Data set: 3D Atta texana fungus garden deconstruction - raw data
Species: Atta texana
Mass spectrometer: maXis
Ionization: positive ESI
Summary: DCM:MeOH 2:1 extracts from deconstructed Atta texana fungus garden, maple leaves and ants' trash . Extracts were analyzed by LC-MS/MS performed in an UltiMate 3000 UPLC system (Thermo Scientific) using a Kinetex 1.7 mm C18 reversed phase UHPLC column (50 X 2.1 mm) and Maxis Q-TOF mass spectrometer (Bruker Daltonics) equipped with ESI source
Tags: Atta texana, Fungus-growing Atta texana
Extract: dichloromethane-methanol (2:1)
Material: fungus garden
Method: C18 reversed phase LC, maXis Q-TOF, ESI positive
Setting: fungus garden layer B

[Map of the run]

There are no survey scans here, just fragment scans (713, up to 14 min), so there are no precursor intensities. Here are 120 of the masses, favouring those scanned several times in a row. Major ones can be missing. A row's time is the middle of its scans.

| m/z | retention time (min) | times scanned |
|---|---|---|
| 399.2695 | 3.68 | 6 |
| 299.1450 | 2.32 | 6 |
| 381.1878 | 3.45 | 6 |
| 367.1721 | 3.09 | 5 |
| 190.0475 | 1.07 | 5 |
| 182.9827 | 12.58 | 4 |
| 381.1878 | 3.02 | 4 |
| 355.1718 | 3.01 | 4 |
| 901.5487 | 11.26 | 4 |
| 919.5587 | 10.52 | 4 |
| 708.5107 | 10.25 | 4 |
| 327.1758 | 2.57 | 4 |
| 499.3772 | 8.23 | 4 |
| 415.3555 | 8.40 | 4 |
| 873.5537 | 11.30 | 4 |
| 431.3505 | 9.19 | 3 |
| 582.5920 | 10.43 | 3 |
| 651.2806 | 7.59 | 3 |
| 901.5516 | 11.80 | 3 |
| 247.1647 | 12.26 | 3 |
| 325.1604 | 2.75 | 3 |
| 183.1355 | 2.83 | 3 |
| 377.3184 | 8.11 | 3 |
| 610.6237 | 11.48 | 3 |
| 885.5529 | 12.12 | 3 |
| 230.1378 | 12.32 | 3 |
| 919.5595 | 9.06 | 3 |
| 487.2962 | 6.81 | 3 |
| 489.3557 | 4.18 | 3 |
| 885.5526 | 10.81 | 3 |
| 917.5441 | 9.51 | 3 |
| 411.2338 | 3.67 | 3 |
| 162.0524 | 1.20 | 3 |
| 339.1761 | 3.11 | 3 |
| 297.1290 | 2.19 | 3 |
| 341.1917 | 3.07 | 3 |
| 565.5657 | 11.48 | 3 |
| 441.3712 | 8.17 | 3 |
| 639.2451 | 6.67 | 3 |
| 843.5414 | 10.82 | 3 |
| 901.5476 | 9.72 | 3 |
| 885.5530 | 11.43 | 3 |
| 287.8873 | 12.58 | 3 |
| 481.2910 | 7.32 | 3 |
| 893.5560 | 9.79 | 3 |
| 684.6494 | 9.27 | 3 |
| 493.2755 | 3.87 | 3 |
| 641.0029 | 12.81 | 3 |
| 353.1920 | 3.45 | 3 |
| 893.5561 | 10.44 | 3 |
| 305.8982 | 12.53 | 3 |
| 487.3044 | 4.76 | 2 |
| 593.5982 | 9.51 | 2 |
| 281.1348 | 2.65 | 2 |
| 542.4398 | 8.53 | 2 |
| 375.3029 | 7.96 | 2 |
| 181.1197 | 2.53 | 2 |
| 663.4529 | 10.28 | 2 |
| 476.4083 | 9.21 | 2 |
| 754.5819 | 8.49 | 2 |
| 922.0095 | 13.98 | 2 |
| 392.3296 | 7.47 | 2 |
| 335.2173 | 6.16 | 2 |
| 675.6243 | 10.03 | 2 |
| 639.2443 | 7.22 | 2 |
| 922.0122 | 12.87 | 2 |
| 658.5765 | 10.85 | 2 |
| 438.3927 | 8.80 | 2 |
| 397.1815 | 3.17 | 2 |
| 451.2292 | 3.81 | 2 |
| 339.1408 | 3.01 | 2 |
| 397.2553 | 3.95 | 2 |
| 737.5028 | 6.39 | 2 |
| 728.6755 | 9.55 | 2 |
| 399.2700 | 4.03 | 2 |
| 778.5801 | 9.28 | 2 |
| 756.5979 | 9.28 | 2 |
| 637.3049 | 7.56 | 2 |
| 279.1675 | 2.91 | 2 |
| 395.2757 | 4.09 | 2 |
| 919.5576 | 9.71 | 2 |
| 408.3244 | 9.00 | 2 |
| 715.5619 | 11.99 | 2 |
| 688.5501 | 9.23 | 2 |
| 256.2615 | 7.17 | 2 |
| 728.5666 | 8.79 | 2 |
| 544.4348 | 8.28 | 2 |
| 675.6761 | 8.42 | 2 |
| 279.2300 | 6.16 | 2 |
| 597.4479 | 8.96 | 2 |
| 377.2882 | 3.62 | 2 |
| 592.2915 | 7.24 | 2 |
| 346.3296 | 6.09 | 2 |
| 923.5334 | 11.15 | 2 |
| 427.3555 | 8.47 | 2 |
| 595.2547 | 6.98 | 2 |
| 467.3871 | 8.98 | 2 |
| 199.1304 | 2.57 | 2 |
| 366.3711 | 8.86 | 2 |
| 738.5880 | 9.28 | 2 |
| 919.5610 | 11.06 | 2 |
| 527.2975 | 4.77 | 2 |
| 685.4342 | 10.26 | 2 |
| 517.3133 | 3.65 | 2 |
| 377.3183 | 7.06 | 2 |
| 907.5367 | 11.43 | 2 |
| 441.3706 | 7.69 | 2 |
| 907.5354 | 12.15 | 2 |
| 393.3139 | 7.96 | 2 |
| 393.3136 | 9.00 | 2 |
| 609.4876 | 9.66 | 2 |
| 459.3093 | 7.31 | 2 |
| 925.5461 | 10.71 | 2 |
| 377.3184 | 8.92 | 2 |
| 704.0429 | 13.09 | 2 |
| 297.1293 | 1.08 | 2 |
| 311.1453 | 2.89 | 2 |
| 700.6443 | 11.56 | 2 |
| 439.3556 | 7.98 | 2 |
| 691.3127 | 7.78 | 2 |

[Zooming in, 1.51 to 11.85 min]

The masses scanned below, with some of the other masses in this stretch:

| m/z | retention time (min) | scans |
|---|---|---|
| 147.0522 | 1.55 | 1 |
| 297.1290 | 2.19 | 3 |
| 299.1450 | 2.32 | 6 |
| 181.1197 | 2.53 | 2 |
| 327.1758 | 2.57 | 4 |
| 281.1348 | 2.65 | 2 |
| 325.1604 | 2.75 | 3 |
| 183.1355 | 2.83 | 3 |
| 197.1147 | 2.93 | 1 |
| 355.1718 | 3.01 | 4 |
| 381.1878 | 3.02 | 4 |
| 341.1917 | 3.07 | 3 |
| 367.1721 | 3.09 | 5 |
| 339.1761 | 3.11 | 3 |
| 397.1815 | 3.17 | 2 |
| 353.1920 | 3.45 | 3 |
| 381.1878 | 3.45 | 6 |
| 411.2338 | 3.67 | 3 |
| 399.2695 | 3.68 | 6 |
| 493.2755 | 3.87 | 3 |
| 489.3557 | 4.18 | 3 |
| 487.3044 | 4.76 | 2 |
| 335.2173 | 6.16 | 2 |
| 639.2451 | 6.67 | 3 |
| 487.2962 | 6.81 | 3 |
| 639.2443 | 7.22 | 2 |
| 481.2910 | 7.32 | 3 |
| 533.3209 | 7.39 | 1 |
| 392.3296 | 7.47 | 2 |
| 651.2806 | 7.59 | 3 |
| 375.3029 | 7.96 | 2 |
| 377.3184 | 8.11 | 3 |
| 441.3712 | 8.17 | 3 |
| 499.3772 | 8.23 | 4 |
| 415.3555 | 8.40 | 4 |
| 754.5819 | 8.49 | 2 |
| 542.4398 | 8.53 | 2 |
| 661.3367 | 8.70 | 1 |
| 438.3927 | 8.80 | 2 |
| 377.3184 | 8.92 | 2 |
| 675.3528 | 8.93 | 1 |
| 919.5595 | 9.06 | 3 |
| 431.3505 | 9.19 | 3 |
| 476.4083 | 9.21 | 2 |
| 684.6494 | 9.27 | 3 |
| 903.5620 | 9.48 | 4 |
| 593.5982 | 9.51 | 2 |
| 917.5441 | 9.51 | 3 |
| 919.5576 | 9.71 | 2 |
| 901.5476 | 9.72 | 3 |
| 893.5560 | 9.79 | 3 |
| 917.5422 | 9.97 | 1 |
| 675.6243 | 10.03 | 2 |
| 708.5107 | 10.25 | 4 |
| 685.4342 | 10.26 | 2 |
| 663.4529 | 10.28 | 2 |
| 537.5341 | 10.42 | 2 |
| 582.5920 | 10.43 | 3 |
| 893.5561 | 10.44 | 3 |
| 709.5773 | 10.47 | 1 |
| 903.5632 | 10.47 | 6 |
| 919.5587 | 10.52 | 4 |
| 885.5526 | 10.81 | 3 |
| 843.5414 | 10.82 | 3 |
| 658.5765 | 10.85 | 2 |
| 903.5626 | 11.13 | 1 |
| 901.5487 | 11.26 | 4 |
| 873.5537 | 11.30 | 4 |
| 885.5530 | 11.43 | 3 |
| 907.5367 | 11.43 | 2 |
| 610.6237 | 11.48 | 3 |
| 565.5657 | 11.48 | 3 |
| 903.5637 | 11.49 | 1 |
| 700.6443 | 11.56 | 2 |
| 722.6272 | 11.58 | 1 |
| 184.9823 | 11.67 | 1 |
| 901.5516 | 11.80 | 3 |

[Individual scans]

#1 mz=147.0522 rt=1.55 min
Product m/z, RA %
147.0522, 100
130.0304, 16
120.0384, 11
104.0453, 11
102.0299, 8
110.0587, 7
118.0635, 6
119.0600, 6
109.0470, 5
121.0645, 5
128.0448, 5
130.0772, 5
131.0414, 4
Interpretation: Best ion formula, uncertain: C6H8N2NaO+. A better scan would help confirm this.

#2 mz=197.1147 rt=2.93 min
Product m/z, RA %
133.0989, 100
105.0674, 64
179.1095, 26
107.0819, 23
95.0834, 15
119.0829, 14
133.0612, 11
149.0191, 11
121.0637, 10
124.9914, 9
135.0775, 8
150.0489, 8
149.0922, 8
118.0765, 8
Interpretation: Best ion formula, uncertain: C9H18NaO3+.
Annotated peaks: 135.0775 = C7H12NaO+ (loss of C2H6O2)

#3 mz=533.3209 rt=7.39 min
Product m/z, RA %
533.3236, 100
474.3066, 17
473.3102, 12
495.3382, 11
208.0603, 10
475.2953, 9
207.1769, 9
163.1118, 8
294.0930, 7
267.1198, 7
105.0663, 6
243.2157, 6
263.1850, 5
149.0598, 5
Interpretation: Small ions: 163.1118 C11H15O+. No confident formula. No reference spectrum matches.

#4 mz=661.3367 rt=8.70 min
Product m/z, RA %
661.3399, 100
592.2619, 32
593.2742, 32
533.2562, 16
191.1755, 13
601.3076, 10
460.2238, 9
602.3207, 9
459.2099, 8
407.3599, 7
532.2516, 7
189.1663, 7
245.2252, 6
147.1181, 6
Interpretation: Neutral losses: C5H8 to 593.2742. No confident formula. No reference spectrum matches.

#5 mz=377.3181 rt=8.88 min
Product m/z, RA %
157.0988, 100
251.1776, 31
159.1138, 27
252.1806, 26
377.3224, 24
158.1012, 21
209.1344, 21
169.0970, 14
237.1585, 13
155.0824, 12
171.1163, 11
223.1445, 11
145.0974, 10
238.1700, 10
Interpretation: Best ion formula, uncertain: C28H41+. A better scan would help confirm this. Much of the strong signal is not assigned to this ion.

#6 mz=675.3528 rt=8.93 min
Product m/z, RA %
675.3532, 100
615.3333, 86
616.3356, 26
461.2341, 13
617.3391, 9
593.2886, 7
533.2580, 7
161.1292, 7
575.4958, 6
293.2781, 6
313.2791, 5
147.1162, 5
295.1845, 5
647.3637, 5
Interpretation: Best ion formula, uncertain: C41H47N4O5+.
Annotated peaks: 675.3532 = C41H47N4O5+ precursor; 615.3333 = C39H43N4O3+ (loss of C2H4O2); 593.2886 = C39H37N4O2+; 533.2580 = C38H33N2O+; 161.1292 = C7H17N2O2+; 147.1162 = C11H15+

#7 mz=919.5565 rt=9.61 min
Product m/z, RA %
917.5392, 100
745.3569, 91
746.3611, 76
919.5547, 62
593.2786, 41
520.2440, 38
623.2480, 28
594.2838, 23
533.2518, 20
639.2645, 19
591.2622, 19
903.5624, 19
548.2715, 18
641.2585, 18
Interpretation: Best ion formula, uncertain: C42H76N10NaO11+.

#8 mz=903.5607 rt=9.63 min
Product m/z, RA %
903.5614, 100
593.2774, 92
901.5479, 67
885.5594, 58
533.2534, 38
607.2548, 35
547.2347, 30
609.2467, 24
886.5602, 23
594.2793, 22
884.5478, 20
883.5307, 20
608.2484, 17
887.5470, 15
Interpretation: Likely formula C55H74N4O7 ([M+H]+, ion C55H75N4O7+). Class: Tetrapyrroles and derivatives.
Annotated peaks: 903.5614 = C55H75N4O7+ precursor; 887.5470 = C55H73N3O7+•; 884.5478 = C55H72N4O6+•; 609.2467 = C35H35N3O7+•; 608.2484 = C36H36N2O7+•; 607.2548 = C35H35N4O6+; 593.2774 = C35H37N4O5+; 547.2347 = C33H31N4O4+

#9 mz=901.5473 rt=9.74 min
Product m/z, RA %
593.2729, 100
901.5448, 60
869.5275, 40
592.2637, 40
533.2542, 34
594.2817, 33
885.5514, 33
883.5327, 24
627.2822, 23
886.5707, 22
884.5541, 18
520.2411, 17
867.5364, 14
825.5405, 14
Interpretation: Best ion formula, uncertain: C55H73N4O7+. Class: Tetrapyrroles and derivatives.
Annotated peaks: 901.5448 = C55H73N4O7+ precursor; 883.5327 = C55H71N4O6+ (loss of H2O); 594.2817 = C37H40NO6+; 593.2729 = C35H37N4O5+; 520.2411 = C29H34N3O6+
Chance of each structure for C55H72N4O7 [M+H]+: 0.09 CCC1CCC2CC3CCCC34c3cc(c5c(c3)OC3(CNC)CC(CC#CO5)C(CC(O)OC)C3)NC(NC)=NC#CCC3CCCC3(Cc3ccc(O)c(OC)c3)C(=O)C=CC4C2C1; 0.03 C=Cc1c(C)c2cc3nc(c4c5[nH]c(cc6nc(cc1[nH]2)C(C)=C6CC)c(C)c5=C(O)C4C(=O)OC)C(CCC(=O)OCC=C(C)CCCC(CCCC(C)CCCC(C)C)C(=O)O)C=3C (in silico); 0.88 none of these

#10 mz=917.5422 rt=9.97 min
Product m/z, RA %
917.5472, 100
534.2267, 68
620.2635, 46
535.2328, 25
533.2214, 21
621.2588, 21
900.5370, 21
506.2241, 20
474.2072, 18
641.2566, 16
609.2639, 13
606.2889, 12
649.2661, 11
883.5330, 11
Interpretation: Likely formula C55H72N4O8 ([M+H]+, ion C55H73N4O8+). A better scan would help confirm this.
Annotated peaks: 917.5472 = C55H73N4O8+ precursor; 900.5370 = C55H72N4O7+•; 649.2661 = C37H37N4O7+; 621.2588 = C37H37N2O7+; 620.2635 = C38H38NO7+; 534.2267 = C34H32NO5+; 533.2214 = C34H31NO5+•; 506.2241 = C37H30O2+•; 474.2072 = C32H28NO3+

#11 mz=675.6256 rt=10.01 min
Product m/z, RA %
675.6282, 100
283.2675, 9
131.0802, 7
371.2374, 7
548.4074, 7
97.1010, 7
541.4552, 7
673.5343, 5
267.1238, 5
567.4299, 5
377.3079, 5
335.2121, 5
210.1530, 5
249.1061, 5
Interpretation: Best ion formula, uncertain: C42H84NaO4+. Another ion of the same compound would help confirm this.

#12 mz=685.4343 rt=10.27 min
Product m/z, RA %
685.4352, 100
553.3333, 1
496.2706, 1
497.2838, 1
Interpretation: Best ion formula, uncertain: C42H63NaO4P+. Another ion of the same compound would help confirm this.

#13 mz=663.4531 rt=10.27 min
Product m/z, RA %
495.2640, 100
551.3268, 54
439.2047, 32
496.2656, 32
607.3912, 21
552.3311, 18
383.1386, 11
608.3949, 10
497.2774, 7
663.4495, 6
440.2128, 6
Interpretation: Tris(2,4-di-tert-butylphenyl)phosphate, C42H63O4P, [M+H]+, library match (level 2). SMILES CC(C)(C)c1ccc(OP(=O)(Oc2ccc(C(C)(C)C)cc2C(C)(C)C)Oc2ccc(C(C)(C)C)cc2C(C)(C)C)c(C(C)(C)C)c1. Compound class: Organic acids and derivatives / Organic phosphoric acids and derivatives.
Annotated peaks: 663.4495 = C42H64O4P+ precursor; 607.3912 = C38H56O4P+ (loss of C4H8); 551.3268 = C34H48O4P+; 495.2640 = C30H40O4P+; 439.2047 = C26H32O4P+; 383.1386 = C22H24O4P+

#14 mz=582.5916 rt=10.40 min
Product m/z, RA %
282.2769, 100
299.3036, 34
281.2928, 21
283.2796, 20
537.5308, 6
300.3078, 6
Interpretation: Best ion formula, uncertain: C36H76N3O2+. A better scan would help confirm this.

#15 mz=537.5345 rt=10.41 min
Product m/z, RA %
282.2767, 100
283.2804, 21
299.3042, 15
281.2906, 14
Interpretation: Ion formula C34H69N2O2+; adduct and structure open. A better scan would help confirm this.

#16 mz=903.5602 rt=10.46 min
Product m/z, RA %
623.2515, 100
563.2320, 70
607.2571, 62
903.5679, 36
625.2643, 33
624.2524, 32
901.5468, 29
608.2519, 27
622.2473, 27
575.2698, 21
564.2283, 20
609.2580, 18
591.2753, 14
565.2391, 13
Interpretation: Likely formula C55H74N4O7 ([M+H]+, ion C55H75N4O7+). Class: Tetrapyrroles and derivatives.
Annotated peaks: 903.5679 = C55H75N4O7+ precursor; 625.2643 = C35H37N4O7+; 623.2515 = C35H35N4O7+; 609.2580 = C36H37N2O7+; 608.2519 = C36H36N2O7+•; 607.2571 = C35H35N4O6+; 591.2753 = C38H39O6+; 563.2320 = C35H33NO6+•
Chance of each structure for C55H74N4O7 [M+H]+: 0.07 CCC1=C(C)C2=NC1=CC1=C(C)C3=C(O)C(O)(C(=O)OC)C(=C4NC(=CC5=NC(=C2)C(C(C)=O)=C5C)C(C)C4CCC(=O)OCC=C(C)CCCC(C)CCCC(C)CCCC(C)C)C3=N1; 0.06 C=Cc1c(C)c2cc3nc(c4c5nc(cc6[nH]c(cc1[nH]2)c(C)c6CC)C(C)=C5C(=O)OC4(O)C(=O)OC)C(CCC(=O)OCC=C(C)CCCC(C)CCCC(C)CCCC(C)C)C3C; 0.87 none of these

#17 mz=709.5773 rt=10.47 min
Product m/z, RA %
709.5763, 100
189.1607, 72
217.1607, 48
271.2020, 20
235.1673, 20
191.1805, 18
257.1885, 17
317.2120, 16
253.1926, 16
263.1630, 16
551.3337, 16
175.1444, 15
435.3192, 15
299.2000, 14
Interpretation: Ion formula C46H77O5+; adduct and structure open. A better scan would help confirm this.

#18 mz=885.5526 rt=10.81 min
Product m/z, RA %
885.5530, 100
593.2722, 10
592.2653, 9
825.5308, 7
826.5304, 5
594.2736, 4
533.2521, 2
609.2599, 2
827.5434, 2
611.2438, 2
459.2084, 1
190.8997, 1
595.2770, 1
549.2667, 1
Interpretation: Best ion formula, uncertain: C55H73N4O6+. A better scan would help confirm this.
Annotated peaks: 885.5530 = C55H73N4O6+ precursor; 827.5434 = C53H71N4O4+ (loss of C2H2O2); 826.5304 = C54H70N2O5+•; 825.5308 = C53H69N4O4+ (loss of C2H4O2); 593.2722 = C35H37N4O5+; 592.2653 = C35H36N4O5+•; 549.2667 = C39H35NO2+•
Chance of each structure for C55H72N4O6 [M+H]+: 0.08 C=CC1=C(C)C2=NC1=CC1=NC(=C(CC)C1=CO)C=C1N=C3C(=C1C)C(=O)C(C(=O)OC)C3=C1NC(=C2)C(C)C1CCC(=O)OCC=C(C)CCCC(C)CCCC(C)CCCC(C)C; 0.07 C=CC1=C(C)C2=NC1=CC1=NC(=C(CC)C1=CO)C=c1[nH]c3c(c1C)C(=O)C(C(=O)OC)C=3C1=NC(=C2)C(C)C1CCC(=O)OCC=C(C)CCCC(C)CCCC(C)CCCC(C)C; 0.06 CCC1c2cc3[nH]c4c(c3C)C(=O)C(C(=O)OC)=c4c3nc(cc4[nH]c(cc(n2)C1C)c(=C(C)O)c4C)C(C)C3CCC(=O)OCC=C(C)CCCC(C)CCC=C(C)CCC=C(C)C; 0.06 CCC1c2cc3[nH]c4c(c5nc(cc6[nH]c(cc(n2)C1C)c(C(C)=O)c6C)C(C)C5CCC(=O)OCC=C(C)CCCC(C)CCC=C(C)CCC=C(C)C)C(C(=O)OC)=C(O)c4c3C; 0.73 none of these

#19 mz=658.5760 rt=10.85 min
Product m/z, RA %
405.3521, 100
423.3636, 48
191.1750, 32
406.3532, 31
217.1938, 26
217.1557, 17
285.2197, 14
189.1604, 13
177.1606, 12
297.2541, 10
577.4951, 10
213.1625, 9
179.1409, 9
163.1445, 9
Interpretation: Best ion formula, uncertain: C42H76NO4+. A better scan would help confirm this. Much of the strong signal is not assigned to this ion.

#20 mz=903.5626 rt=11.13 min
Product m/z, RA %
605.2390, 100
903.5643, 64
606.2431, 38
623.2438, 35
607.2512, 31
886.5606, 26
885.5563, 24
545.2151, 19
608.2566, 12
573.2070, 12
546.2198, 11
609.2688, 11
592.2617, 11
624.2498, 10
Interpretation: Best ion formula, uncertain: C55H75N4O7+.
Annotated peaks: 903.5643 = C55H75N4O7+ precursor; 886.5606 = C55H74N4O6+•; 885.5563 = C55H73N4O6+ (loss of H2O); 609.2688 = C35H37N4O6+; 605.2390 = C35H33N4O6+
Chance of each structure for C55H74N4O7 [M+H]+: 0.10 C=Cc1c(C)c2cc3nc(c4c5[nH]c(cc6nc(cc1[nH]2)C(C=O)=C6CC)c(C)c5C(=O)C4(O)C(=O)OC)C(CCC(=O)OCCC(C)CCCC(C)CCCC(C)CCCC(C)C)C3C (in silico); 0.90 none of these

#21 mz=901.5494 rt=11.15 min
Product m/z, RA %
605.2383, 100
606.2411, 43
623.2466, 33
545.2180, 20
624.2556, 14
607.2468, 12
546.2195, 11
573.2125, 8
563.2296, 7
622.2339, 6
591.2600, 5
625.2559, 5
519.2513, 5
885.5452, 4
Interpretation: Tentatively C=Cc1c(C)c2cc3nc(c4c5[nH]c(cc6nc(cc1[nH]2)C(C=O)=C6CC)c(C)c5C(=O)C4(O)C(=O)OC)C(CCC(=O)OCC=C(C)CCCC(C)CCCC(C)CCCC(C)C)C3C or a related isomer (C55H72N4O7, [M+H]+). Class: Tetrapyrroles and derivatives.
Annotated peaks: 624.2556 = C35H36N4O7+•; 623.2466 = C35H35N4O7+; 605.2383 = C35H33N4O6+; 591.2600 = C35H35N4O5+; 573.2125 = C34H29N4O5+; 563.2296 = C33H31N4O5+; 545.2180 = C33H29N4O4+; 519.2513 = C35H35O4+

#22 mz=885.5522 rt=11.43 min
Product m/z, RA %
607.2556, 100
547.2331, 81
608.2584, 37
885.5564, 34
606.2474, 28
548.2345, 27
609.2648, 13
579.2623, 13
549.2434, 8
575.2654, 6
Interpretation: Likely formula C55H72N4O6 ([M+H]+, ion C55H73N4O6+). Class: Tetrapyrroles and derivatives.
Annotated peaks: 885.5564 = C55H73N4O6+ precursor; 607.2556 = C35H35N4O6+; 606.2474 = C35H34N4O6+•; 579.2623 = C34H35N4O5+; 575.2654 = C35H35N4O4+; 547.2331 = C33H31N4O4+

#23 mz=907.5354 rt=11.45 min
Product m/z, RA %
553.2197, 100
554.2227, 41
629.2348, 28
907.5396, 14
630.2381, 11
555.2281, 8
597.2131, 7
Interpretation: Appears at about the same time as scan 22, and together they fit one molecule, C55H72N4O6, as [M+H]+ there and [M+Na]+ here. The ion is then C55H72N4NaO6+.
Annotated peaks: 907.5396 = C55H72N4NaO6+ precursor; 629.2348 = C35H34N4NaO6+; 597.2131 = C34H30N4NaO5+; 553.2197 = C33H30N4NaO3+
Chance of each structure for C55H72N4O6 [M+Na]+: 0.13 Pheophytin-b, C=Cc1c(C)c2cc3nc(c4c5[nH]c(cc6nc(cc1[nH]2)C(C=O)=C6CC)c(C)c5C(=O)C4C(=O)OC)C(CCC(=O)OCC=C(C)CCCC(C)CCCC(C)CCCC(C)C)C3C; 0.87 none of these

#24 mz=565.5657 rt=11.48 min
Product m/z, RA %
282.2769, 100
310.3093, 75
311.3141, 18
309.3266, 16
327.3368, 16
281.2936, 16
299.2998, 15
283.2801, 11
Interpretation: Ion formula C36H73N2O2+; adduct and structure open. A better scan would help confirm this.

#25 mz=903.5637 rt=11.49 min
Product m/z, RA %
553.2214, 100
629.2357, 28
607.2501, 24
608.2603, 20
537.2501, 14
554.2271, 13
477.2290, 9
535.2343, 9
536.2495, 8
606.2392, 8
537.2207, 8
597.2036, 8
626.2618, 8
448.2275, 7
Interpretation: Best ion formula, uncertain: C55H75N4O7+. Class: Tetrapyrroles and derivatives. A better scan would help confirm this.
Annotated peaks: 608.2603 = C35H36N4O6+•; 553.2214 = C34H33O7+; 537.2501 = C32H33N4O4+; 535.2343 = C32H31N4O4+; 448.2275 = C31H30NO2+

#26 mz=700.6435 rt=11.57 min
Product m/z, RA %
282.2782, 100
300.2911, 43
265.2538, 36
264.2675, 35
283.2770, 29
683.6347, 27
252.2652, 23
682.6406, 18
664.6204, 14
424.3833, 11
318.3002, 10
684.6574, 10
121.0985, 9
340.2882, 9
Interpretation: Likely formula C42H85NO6 ([M+H]+, ion C42H86NO6+).

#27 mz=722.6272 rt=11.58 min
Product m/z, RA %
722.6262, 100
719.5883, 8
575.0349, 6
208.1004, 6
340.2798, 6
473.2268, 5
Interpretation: Elutes with scan 26, and together they fit one molecule, C42H85NO6, as [M+H]+ there and [M+Na]+ here. The ion is then C42H85NNaO6+.

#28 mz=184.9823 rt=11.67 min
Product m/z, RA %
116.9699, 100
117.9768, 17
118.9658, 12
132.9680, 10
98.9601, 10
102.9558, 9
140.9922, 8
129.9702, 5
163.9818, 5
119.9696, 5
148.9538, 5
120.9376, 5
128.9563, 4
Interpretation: Likely inorganic or metal-containing ion.

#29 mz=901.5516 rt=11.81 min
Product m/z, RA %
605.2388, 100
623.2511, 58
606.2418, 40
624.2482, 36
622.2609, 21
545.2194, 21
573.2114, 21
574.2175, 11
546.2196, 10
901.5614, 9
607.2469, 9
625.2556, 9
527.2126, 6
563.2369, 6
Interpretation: Tentatively C=Cc1c(C)c2cc3nc(c4c5[nH]c(cc6nc(cc1[nH]2)C(C=O)=C6CC)c(C)c5C(=O)C4(O)C(=O)OC)C(CCC(=O)OCC=C(C)CCCC(C)CCCC(C)CCCC(C)C)C3C or a related isomer (C55H72N4O7, [M+H]+). Class: Tetrapyrroles and derivatives.
Annotated peaks: 623.2511 = C35H35N4O7+; 605.2388 = C35H33N4O6+; 573.2114 = C34H29N4O5+; 545.2194 = C33H29N4O4+

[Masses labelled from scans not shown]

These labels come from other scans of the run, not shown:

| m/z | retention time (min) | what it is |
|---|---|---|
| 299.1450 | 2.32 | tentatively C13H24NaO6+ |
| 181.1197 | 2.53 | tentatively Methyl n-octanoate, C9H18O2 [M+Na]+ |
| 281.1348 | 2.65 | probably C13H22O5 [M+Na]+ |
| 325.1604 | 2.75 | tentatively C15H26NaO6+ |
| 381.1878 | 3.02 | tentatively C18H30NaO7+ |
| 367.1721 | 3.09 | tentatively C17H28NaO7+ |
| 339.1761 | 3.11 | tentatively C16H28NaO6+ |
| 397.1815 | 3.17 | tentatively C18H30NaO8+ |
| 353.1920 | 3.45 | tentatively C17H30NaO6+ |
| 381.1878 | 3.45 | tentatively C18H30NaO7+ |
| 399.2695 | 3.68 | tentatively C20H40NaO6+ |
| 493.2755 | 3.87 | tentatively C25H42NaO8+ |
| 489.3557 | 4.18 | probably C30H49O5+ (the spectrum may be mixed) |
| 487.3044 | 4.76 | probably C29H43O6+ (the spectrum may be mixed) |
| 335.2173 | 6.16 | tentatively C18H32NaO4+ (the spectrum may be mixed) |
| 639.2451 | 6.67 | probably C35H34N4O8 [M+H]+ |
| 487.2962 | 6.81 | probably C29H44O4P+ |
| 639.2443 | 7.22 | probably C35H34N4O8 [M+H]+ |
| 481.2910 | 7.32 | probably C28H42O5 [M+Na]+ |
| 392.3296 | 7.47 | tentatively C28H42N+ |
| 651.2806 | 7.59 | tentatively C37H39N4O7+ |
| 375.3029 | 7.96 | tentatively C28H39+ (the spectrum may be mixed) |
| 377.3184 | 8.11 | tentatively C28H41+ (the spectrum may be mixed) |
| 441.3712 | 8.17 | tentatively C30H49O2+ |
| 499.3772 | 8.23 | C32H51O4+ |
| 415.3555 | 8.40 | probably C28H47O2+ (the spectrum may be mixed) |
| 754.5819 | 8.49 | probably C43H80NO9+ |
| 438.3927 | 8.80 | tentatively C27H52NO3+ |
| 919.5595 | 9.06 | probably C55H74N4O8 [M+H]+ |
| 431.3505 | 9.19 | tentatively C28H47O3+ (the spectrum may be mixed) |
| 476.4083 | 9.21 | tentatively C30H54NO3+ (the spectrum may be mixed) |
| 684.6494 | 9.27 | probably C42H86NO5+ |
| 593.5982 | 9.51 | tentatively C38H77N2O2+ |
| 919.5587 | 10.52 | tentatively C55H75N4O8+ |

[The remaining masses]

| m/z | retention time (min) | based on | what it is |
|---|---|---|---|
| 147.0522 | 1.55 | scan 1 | tentatively C6H8N2NaO+ |
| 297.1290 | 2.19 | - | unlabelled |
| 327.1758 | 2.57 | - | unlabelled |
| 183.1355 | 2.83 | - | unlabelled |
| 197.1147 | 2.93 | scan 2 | tentatively C9H18NaO3+ |
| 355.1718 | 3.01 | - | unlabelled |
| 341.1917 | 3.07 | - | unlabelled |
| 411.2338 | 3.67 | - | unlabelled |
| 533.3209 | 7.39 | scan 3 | unlabelled |
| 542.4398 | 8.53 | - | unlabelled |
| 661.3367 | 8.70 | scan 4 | unlabelled |
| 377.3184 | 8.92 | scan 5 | tentatively C28H41+ (the spectrum may be mixed) |
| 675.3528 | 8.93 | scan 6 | tentatively C41H47N4O5+ |
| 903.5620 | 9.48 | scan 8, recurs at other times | probably C55H74N4O7 [M+H]+ (perhaps background, or a peak's tail) |
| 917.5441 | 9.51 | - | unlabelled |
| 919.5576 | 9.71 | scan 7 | tentatively C42H76N10NaO11+ |
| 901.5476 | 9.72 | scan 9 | tentatively C55H73N4O7+ |
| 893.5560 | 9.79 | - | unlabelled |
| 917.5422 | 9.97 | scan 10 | probably C55H72N4O8 [M+H]+ |
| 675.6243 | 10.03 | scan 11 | tentatively C42H84NaO4+ |
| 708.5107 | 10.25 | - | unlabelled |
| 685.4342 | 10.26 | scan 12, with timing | probably [M+Na]+ of the molecule that gives 663.4529 (putatively Tris(2,4-di-tert-butylphenyl)phosphate), usually a lab contaminant |
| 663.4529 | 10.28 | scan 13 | putatively Tris(2,4-di-tert-butylphenyl)phosphate, C42H63O4P [M+H]+, usually a lab contaminant |
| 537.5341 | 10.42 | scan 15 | probably C34H69N2O2+ |
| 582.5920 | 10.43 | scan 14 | tentatively C36H76N3O2+ |
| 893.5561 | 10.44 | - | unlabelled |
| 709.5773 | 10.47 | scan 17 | probably C46H77O5+ |
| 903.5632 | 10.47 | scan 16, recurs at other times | probably C55H74N4O7 [M+H]+ (perhaps background, or a peak's tail) |
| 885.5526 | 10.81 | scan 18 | tentatively C55H73N4O6+ |
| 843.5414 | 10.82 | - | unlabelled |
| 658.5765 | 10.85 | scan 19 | tentatively C42H76NO4+ (the spectrum may be mixed) |
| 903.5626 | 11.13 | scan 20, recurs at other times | tentatively C55H75N4O7+ (perhaps background, or a peak's tail) |
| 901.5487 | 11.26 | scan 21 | tentatively C=Cc1c(C)c2cc3nc(c4c5[nH]c(cc6nc(cc1[nH]2)C(C=O)=C6CC)c(C)c5C(=O)C4(O)C(=O)OC)C(CCC(=O)OCC=C(C)CCCC(C)CCCC(C)CCCC(C)C)C3C or an isomer, C55H72N4O7 [M+H]+ |
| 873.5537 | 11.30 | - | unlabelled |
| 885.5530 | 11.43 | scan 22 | probably C55H72N4O6 [M+H]+ |
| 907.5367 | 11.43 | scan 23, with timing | probably [M+Na]+ of the molecule that gives 885.5530 (C55H72N4O6) |
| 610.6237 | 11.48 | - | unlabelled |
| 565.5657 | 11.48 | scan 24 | probably C36H73N2O2+ |
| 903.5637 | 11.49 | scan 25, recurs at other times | tentatively C55H75N4O7+ (perhaps background, or a peak's tail) |
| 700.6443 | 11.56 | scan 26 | probably C42H85NO6 [M+H]+ |
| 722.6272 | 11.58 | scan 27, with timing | probably [M+Na]+ of the molecule that gives 700.6443 (C42H85NO6) |
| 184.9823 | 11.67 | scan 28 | probably an inorganic or metal-containing ion |
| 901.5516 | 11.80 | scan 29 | tentatively C=Cc1c(C)c2cc3nc(c4c5[nH]c(cc6nc(cc1[nH]2)C(C=O)=C6CC)c(C)c5C(=O)C4(O)C(=O)OC)C(CCC(=O)OCC=C(C)CCCC(C)CCCC(C)CCCC(C)C)C3C or an isomer, C55H72N4O7 [M+H]+ |

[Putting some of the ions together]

- At 10.28 min, 2 masses probably come from one molecule, putatively Tris(2,4-di-tert-butylphenyl)phosphate (C42H63O4P), usually a lab contaminant: 663.4529 [M+H]+ and 685.4342 [M+Na]+.
- At 11.43 min, 2 masses probably come from one molecule, C55H72N4O6: 885.5530 [M+H]+ and 907.5367 [M+Na]+.
- At 11.56 min, 2 masses probably come from one molecule, C42H85NO6: 700.6443 [M+H]+ and 722.6272 [M+Na]+.